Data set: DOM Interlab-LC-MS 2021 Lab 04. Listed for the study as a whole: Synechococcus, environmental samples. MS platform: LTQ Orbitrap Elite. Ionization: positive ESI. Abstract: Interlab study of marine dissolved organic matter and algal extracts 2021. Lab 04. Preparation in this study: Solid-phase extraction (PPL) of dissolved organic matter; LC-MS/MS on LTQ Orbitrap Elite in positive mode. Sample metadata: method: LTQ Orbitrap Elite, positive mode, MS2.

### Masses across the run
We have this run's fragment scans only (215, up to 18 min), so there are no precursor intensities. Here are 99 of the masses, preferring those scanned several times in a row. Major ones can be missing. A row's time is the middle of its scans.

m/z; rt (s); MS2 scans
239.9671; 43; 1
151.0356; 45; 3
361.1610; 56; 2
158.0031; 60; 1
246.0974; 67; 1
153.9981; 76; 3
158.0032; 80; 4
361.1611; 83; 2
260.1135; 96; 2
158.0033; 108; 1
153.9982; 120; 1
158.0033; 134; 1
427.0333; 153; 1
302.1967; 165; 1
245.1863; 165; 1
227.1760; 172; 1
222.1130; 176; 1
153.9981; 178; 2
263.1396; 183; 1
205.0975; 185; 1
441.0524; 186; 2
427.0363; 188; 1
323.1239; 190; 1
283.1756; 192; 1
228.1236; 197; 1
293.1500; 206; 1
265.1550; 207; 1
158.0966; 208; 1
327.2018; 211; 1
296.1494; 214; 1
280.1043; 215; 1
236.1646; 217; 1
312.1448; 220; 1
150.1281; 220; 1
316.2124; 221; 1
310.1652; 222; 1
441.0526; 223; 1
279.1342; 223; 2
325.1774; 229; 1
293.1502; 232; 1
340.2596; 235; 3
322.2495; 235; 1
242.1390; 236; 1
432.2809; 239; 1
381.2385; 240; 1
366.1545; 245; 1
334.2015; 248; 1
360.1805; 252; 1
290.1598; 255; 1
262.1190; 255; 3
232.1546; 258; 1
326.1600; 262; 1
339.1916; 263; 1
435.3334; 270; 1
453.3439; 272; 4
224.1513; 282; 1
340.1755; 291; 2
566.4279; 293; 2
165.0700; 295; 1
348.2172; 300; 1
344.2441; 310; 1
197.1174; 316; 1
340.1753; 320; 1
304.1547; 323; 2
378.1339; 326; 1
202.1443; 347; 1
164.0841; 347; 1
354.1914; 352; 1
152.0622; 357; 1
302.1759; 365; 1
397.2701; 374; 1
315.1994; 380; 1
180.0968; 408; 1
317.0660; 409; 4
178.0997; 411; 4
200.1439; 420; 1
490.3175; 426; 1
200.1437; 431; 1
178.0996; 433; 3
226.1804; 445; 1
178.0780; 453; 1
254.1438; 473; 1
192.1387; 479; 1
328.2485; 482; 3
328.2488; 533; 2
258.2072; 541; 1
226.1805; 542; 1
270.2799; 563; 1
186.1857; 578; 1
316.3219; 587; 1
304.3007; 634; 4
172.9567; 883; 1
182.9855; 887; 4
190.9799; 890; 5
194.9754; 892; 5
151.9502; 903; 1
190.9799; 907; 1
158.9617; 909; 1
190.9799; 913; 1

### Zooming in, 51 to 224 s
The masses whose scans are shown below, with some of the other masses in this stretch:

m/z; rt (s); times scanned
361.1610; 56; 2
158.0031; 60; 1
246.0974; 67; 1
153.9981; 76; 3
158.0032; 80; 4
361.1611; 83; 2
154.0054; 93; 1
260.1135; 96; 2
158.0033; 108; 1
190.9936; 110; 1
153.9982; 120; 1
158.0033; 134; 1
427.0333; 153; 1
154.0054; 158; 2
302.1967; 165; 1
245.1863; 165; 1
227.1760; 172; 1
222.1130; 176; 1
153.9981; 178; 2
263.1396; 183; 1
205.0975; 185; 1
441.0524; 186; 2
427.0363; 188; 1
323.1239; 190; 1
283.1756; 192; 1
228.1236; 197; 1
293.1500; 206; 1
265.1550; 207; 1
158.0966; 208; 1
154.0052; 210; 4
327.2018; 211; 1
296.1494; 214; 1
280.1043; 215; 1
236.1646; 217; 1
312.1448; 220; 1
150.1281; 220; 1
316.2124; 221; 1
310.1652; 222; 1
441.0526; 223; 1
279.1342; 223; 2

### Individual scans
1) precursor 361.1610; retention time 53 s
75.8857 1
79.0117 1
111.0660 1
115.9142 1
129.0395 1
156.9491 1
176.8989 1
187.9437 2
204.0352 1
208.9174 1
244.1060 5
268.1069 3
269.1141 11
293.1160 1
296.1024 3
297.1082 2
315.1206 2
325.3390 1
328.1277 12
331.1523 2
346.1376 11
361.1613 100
Ion C15H25N2O8+, likely [M+H]+ of C15H24N2O8; structure open. Class: Carboxylic acids and derivatives.
Peak formulas, by exact mass:
  361.1613 precursor
  346.1376 C14H22N2O8+•
  331.1523 C14H23N2O7+ (CH2O lost)
  328.1277 C14H20N2O7+•
  315.1206 C13H19N2O7+ (C2H6O lost)
  297.1082 C13H17N2O6+
  296.1024 C13H16N2O6+•
  269.1141 C12H17N2O5+ (C3H8O3 lost)
  268.1069 C12H16N2O5+•
  244.1060 C10H16N2O5+•

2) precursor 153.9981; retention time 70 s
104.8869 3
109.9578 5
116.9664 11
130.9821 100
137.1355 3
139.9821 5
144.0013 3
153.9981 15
Likely inorganic or metal-containing ion.

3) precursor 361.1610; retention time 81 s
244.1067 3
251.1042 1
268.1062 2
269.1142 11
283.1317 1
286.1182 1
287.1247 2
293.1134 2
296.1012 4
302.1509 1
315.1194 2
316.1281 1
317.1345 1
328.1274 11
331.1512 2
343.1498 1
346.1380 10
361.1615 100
Ion C15H25N2O8+, likely [M+H]+ of C15H24N2O8; structure open. Class: Carboxylic acids and derivatives.
Peak formulas, by exact mass:
  361.1615 precursor
  346.1380 C14H22N2O8+•
  343.1498 C15H23N2O7+ (H2O lost)
  331.1512 C14H23N2O7+ (CH2O lost)
  328.1274 C14H20N2O7+•
  317.1345 C13H21N2O7+ (C2H4O lost)
  316.1281 C13H20N2O7+•
  315.1194 C13H19N2O7+ (C2H6O lost)
  296.1012 C13H16N2O6+•
  293.1134 C14H17N2O5+
  287.1247 C12H19N2O6+ (C3H6O2 lost)
  269.1142 C12H17N2O5+ (C3H8O3 lost)
  268.1062 C12H16N2O5+•
  251.1042 C12H15N2O4+
  244.1067 C10H16N2O5+•

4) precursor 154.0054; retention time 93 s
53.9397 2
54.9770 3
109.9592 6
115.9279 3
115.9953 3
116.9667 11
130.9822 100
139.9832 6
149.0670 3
Likely inorganic or metal-containing ion.

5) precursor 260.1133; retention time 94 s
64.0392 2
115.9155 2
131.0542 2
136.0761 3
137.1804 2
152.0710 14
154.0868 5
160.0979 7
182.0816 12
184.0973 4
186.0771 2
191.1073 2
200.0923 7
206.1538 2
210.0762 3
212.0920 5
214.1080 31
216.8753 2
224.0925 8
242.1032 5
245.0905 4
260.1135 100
Ion C11H18NO6+, likely [M+H]+ of C11H17NO6; structure open. Class: Carboxylic acids and derivatives.
Peak formulas, by exact mass:
  260.1135 precursor
  245.0905 C10H15NO6+•
  242.1032 C11H16NO5+ (H2O lost)
  224.0925 C11H14NO4+ (2 H2O lost)
  214.1080 C10H16NO4+ (CH2O2 lost)
  212.0920 C10H14NO4+ (CH4O2 lost)
  210.0762 C10H12NO4+
  200.0923 C9H14NO4+ (C2H4O2 lost)
  186.0771 C8H12NO4+ (C3H6O2 lost)
  184.0973 C9H14NO3+ (C2H4O3 lost)
  182.0816 C9H12NO3+ (C2H6O3 lost)
  160.0979 C7H14NO3+ (C4H4O3 lost)
  154.0868 C8H12NO2+ (C3H6O4 lost)
  152.0710 C8H10NO2+ (C3H8O4 lost)
  136.0761 C8H10NO+ (C3H8O5 lost)
  64.0392 CH6NO2+ (C10H12O4 lost)

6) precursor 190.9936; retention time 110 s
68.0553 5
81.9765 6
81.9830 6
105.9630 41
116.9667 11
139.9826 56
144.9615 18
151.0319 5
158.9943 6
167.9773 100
Likely inorganic or metal-containing ion.

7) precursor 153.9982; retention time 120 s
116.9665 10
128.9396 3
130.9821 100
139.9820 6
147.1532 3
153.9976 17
Likely inorganic or metal-containing ion.

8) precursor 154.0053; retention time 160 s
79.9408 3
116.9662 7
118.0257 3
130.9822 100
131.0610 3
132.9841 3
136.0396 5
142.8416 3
Likely inorganic or metal-containing ion. This scan alone may not settle the call.

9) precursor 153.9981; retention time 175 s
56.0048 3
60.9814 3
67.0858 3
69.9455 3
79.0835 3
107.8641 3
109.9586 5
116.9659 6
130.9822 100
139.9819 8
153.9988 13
Likely inorganic or metal-containing ion.

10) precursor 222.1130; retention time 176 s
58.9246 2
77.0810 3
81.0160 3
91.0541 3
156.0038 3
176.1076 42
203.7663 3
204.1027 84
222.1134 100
Ion C12H16NO3+, likely [M+H]+ of C12H15NO3; structure open.
Peak formulas, by exact mass:
  222.1134 precursor
  204.1027 C12H14NO2+ (H2O lost)
  176.1076 C11H14NO+ (CH2O2 lost)

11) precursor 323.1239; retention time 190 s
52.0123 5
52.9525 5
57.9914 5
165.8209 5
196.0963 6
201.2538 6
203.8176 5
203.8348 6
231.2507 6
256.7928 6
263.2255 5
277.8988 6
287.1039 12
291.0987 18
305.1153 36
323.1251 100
Best ion formula, uncertain: C15H19N2O6+.
Peak formulas, by exact mass:
  323.1251 precursor
  305.1153 C15H17N2O5+ (H2O lost)
  291.0987 C14H15N2O5+ (CH4O lost)
  287.1039 C15H15N2O4+ (2 H2O lost)

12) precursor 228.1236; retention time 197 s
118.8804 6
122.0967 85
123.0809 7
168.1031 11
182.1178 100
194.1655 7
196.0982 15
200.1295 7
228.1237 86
Ion C11H18NO4+, likely [M+H]+ of C11H17NO4; structure open. Class: Carboxylic acids and derivatives.
Structure candidates for C11H17NO4 [M+H]+, most likely first:
  C=C(C)C1CNC(C(=O)O)C1CC(=O)OC (in silico), p=15%
  not listed, p=85%
Peak formulas, by exact mass:
  228.1237 precursor
  200.1295 C10H18NO3+ (CO lost)
  196.0982 C10H14NO3+ (CH4O lost)
  182.1178 C10H16NO2+ (CH2O2 lost)
  168.1031 C9H14NO2+ (C2H4O2 lost)
  123.0809 C8H11O+ (C3H7NO3 lost)
  122.0967 C8H12N+ (C3H6O4 lost)

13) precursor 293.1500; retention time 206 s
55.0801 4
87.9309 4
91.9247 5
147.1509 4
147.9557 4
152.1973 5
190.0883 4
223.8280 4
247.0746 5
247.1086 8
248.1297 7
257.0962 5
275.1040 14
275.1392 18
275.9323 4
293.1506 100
Best ion formula, uncertain: C15H21N2O4+.

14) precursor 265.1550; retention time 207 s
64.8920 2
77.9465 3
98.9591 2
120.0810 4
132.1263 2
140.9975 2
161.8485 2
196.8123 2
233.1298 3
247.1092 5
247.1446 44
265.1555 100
The ion is C14H21N2O3+.
Structure candidates for C14H20N2O3 [M+H]+, most likely first:
  CC(C)C(NC(=O)CNCc1ccccc1)C(=O)O, p=5%
  Phenylalanylvaline, CC(C)C(NC(=O)C(N)Cc1ccccc1)C(=O)O, p=4%
  Valylphenylalanine, CC(C)C(N)C(=O)NC(Cc1ccccc1)C(=O)O, p=4%
  not listed, p=87%
Peak formulas, by exact mass:
  265.1555 precursor
  247.1446 C14H19N2O2+ (H2O lost)
  233.1298 C13H17N2O2+ (CH4O lost)
  120.0810 C8H10N+ (C6H11NO3 lost)

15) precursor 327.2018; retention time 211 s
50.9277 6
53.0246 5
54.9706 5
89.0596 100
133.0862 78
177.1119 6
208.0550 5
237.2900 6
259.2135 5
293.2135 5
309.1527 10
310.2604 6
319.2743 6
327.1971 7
heptaethylene glycol, OCCOCCOCCOCCOCCOCCOCCO; C14H30O8, [M+H]+. No standard was run. Class: Organooxygen compounds. This scan alone may not settle the call.
Structure candidates for C14H30O8 [M+H]+, most likely first:
  heptaethylene glycol, OCCOCCOCCOCCOCCOCCOCCO, p=92%
  not listed, p=8%
Peak formulas, by exact mass:
  177.1119 C8H17O4+ (C6H14O4 lost)
  133.0862 C6H13O3+ (C8H18O5 lost)
  89.0596 C4H9O2+

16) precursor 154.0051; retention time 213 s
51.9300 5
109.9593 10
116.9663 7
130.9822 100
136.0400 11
Likely inorganic or metal-containing ion. This scan alone may not settle the call.

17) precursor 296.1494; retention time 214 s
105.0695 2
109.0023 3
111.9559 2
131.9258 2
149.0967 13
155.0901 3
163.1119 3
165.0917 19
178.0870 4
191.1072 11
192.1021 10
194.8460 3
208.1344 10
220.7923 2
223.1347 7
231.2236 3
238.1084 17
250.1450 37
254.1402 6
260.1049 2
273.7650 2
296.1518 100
Ion C15H22NO5+, likely [M+H]+ of C15H21NO5; structure open.
Peak formulas, by exact mass:
  296.1518 precursor
  254.1402 C13H20NO4+ (C2H2O lost)
  250.1450 C14H20NO3+ (CH2O2 lost)
  238.1084 C12H16NO4+ (C3H6O lost)
  208.1344 C12H18NO2+ (C3H4O3 lost)
  192.1021 C11H14NO2+ (C4H8O3 lost)
  191.1072 C12H15O2+ (C3H7NO3 lost)
  178.0870 C10H12NO2+ (C5H10O3 lost)
  165.0917 C10H13O2+ (C5H9NO3 lost)
  163.1119 C11H15O+ (C4H7NO4 lost)
  149.0967 C10H13O+ (C5H9NO4 lost)
  105.0695 C8H9+ (C7H13NO5 lost)

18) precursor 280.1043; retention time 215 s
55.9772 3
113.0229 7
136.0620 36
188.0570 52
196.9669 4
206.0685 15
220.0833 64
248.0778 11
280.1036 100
Ion C11H14N5O4+, likely [M+H]+ of C11H13N5O4; structure open. Class: Carboxylic acids and derivatives.
Structure candidates for C11H13N5O4 [M+H]+, most likely first:
  COC(=O)CC(Nc1ncnc2nc[nH]c12)C(=O)OC (in silico), p=17%
  not listed, p=83%
Peak formulas, by exact mass:
  280.1036 precursor
  248.0778 C10H10N5O3+ (CH4O lost)
  220.0833 C9H10N5O2+ (C2H4O2 lost)
  206.0685 C8H8N5O2+ (C3H6O2 lost)
  188.0570 C8H6N5O+ (C3H8O3 lost)
  136.0620 C5H6N5+ (C6H8O4 lost)
  113.0229 C5H5O3+ (C6H9N5O lost)

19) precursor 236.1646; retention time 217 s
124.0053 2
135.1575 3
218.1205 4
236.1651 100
Best ion formula, uncertain: C14H22NO2+.

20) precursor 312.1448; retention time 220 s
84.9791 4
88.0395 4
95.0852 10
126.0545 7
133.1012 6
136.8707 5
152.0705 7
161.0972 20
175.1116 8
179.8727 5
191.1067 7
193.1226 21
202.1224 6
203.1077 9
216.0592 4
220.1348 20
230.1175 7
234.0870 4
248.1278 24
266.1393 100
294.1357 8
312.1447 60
Formula C15H21NO6, ion [M+H]+. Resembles 3-Pyrrolidineacetic acid, 2-carboxy-4-[(1Z,3E,5R)-5-carboxy-1-methyl-1,3-hexadien-1-yl]-, (2S,3S,4S)- (CC(=CC=CC(C)C(=O)O)C1CNC(C(=O)O)C1CC(=O)O) but not peak for peak; possibly an isomer. (Organic acids and derivatives > Carboxylic acids and derivatives).
Peak formulas, by exact mass:
  312.1447 precursor
  294.1357 C15H20NO5+ (H2O lost)
  266.1393 C14H20NO4+ (CH2O2 lost)
  248.1278 C14H18NO3+ (CH2O2 + H2O lost)
  230.1175 C14H16NO2+
  220.1348 C13H18NO2+ (C2H4O4 lost)
  203.1077 C13H15O2+ (C2H7NO4 lost)
  202.1224 C13H16NO+ (C2H6O5 lost)
  193.1226 C12H17O2+ (C3H5NO4 lost)
  191.1067 C12H15O2+ (C3H7NO4 lost)
  175.1116 C12H15O+ (C3H7NO5 lost)
  161.0972 C11H13O+ (C4H9NO5 lost)
  152.0705 C8H10NO2+ (C7H12O4 lost)
  126.0545 C6H8NO2+ (C9H14O4 lost)
  95.0852 C7H11+
  88.0395 C3H6NO2+

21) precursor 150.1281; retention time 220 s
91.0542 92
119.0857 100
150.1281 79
The ion is C10H16N+. Class: Benzene and substituted derivatives.
Peak formulas, by exact mass:
  150.1281 precursor
  119.0857 C9H11+ (CH5N lost)
  91.0542 C7H7+ (C3H9N lost)

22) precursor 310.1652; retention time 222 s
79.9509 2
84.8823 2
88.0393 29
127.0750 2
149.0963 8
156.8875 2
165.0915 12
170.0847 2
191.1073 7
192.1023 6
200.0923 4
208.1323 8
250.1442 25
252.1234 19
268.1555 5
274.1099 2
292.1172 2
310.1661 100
The ion is C16H24NO5+.
Peak formulas, by exact mass:
  310.1661 precursor
  268.1555 C14H22NO4+ (C2H2O lost)
  252.1234 C13H18NO4+ (C3H6O lost)
  250.1442 C14H20NO3+ (C2H4O2 lost)
  200.0923 C9H14NO4+ (C7H10O lost)
  192.1023 C11H14NO2+ (C5H10O3 lost)
  191.1073 C12H15O2+ (C4H9NO3 lost)
  165.0915 C10H13O2+ (C6H11NO3 lost)
  149.0963 C10H13O+ (C6H11NO4 lost)
  127.0750 C7H11O2+ (C9H13NO3 lost)
  88.0393 C3H6NO2+

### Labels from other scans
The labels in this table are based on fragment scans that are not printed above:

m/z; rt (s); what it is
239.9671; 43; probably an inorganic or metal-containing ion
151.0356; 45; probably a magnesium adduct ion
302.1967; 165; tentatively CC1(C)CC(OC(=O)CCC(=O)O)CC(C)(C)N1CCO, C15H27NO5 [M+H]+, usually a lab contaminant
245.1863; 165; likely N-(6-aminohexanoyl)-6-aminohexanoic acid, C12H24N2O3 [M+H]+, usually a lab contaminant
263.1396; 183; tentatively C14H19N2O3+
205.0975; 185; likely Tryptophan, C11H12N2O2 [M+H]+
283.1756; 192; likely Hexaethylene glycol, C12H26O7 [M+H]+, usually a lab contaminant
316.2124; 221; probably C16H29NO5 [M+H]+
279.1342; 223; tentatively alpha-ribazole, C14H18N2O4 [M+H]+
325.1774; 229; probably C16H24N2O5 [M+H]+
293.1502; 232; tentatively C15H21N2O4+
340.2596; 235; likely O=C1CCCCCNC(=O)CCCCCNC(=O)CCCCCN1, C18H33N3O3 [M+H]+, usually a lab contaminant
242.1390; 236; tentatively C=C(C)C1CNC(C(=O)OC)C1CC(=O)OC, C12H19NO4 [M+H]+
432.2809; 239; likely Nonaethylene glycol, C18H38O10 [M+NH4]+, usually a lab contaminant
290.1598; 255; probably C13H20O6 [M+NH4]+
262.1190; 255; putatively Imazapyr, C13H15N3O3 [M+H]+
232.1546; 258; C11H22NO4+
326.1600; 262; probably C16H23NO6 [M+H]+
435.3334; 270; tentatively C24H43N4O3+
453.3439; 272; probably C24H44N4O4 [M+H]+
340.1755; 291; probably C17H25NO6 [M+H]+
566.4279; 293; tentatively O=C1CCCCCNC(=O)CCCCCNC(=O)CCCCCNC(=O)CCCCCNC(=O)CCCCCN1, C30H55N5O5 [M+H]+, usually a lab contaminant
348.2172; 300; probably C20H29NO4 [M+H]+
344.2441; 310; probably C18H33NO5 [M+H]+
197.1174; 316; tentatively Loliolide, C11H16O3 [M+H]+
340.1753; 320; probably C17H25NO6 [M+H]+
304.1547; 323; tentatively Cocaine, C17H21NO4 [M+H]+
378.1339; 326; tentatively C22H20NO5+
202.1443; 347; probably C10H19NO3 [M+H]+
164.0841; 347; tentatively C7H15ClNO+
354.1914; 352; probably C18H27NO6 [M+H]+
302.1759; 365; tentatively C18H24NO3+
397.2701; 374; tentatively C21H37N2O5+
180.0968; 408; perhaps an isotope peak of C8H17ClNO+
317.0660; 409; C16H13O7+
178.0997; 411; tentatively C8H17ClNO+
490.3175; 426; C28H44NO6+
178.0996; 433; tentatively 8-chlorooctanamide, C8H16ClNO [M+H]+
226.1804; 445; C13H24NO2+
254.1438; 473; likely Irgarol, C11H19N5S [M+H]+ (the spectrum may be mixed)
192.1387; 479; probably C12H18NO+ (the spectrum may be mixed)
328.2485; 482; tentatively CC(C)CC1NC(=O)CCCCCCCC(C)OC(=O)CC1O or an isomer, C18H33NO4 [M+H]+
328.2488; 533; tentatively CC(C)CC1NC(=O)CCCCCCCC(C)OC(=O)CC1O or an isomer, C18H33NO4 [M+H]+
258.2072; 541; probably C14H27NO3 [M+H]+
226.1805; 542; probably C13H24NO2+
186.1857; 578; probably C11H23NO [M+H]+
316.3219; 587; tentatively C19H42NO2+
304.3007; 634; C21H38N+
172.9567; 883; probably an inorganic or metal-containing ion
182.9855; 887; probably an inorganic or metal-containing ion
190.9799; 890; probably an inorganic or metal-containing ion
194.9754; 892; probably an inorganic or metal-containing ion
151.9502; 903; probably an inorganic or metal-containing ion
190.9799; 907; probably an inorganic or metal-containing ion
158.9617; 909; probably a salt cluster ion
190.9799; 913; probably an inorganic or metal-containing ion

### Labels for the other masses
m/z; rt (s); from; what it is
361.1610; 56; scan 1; probably C15H24N2O8 [M+H]+
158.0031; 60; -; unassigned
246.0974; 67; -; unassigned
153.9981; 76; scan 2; probably an inorganic or metal-containing ion
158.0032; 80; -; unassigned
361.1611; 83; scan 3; probably C15H24N2O8 [M+H]+
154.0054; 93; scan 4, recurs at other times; probably an inorganic or metal-containing ion (perhaps background, or a peak's tail)
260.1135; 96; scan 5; probably C11H17NO6 [M+H]+
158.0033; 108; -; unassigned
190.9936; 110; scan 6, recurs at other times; probably an inorganic or metal-containing ion (perhaps background, or a peak's tail)
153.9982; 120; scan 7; probably an inorganic or metal-containing ion
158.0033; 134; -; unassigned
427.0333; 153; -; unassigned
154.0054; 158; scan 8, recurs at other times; probably an inorganic or metal-containing ion (perhaps background, or a peak's tail)
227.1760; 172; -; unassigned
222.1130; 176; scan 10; probably C12H15NO3 [M+H]+
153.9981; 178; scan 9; probably an inorganic or metal-containing ion
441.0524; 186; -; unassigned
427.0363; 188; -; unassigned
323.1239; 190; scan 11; tentatively C15H19N2O6+
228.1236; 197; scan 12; probably C11H17NO4 [M+H]+
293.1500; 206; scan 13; tentatively C15H21N2O4+
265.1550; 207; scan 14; C14H21N2O3+
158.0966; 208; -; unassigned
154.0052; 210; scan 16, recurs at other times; probably an inorganic or metal-containing ion (perhaps background, or a peak's tail)
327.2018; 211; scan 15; likely heptaethylene glycol, C14H30O8 [M+H]+, usually a lab contaminant
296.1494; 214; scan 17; probably C15H21NO5 [M+H]+
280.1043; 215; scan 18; probably C11H13N5O4 [M+H]+
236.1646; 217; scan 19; tentatively C14H22NO2+
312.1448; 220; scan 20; tentatively 3-Pyrrolidineacetic acid, 2-carboxy-4-[(1Z,3E,5R)-5-carboxy-1-methyl-1,3-hexadien-1-yl]-, (2S,3S,4S)- or an isomer, C15H21NO6 [M+H]+
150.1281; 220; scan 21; C10H16N+
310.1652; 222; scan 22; C16H24NO5+
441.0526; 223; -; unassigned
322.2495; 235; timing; probably [M+H-H2O]+ of the molecule that gives 340.2596 (likely O=C1CCCCCNC(=O)CCCCCNC(=O)CCCCCN1), usually a lab contaminant
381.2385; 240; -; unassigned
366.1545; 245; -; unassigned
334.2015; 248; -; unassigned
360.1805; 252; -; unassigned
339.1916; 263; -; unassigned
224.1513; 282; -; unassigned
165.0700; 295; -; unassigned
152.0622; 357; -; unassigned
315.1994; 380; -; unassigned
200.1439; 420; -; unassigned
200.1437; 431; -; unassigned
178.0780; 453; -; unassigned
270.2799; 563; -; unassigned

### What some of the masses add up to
- At 235 s, 2 masses probably come from one molecule, likely O=C1CCCCCNC(=O)CCCCCNC(=O)CCCCCN1 (C18H33N3O3), usually a lab contaminant: 340.2596 [M+H]+ and 322.2495 [M+H-H2O]+.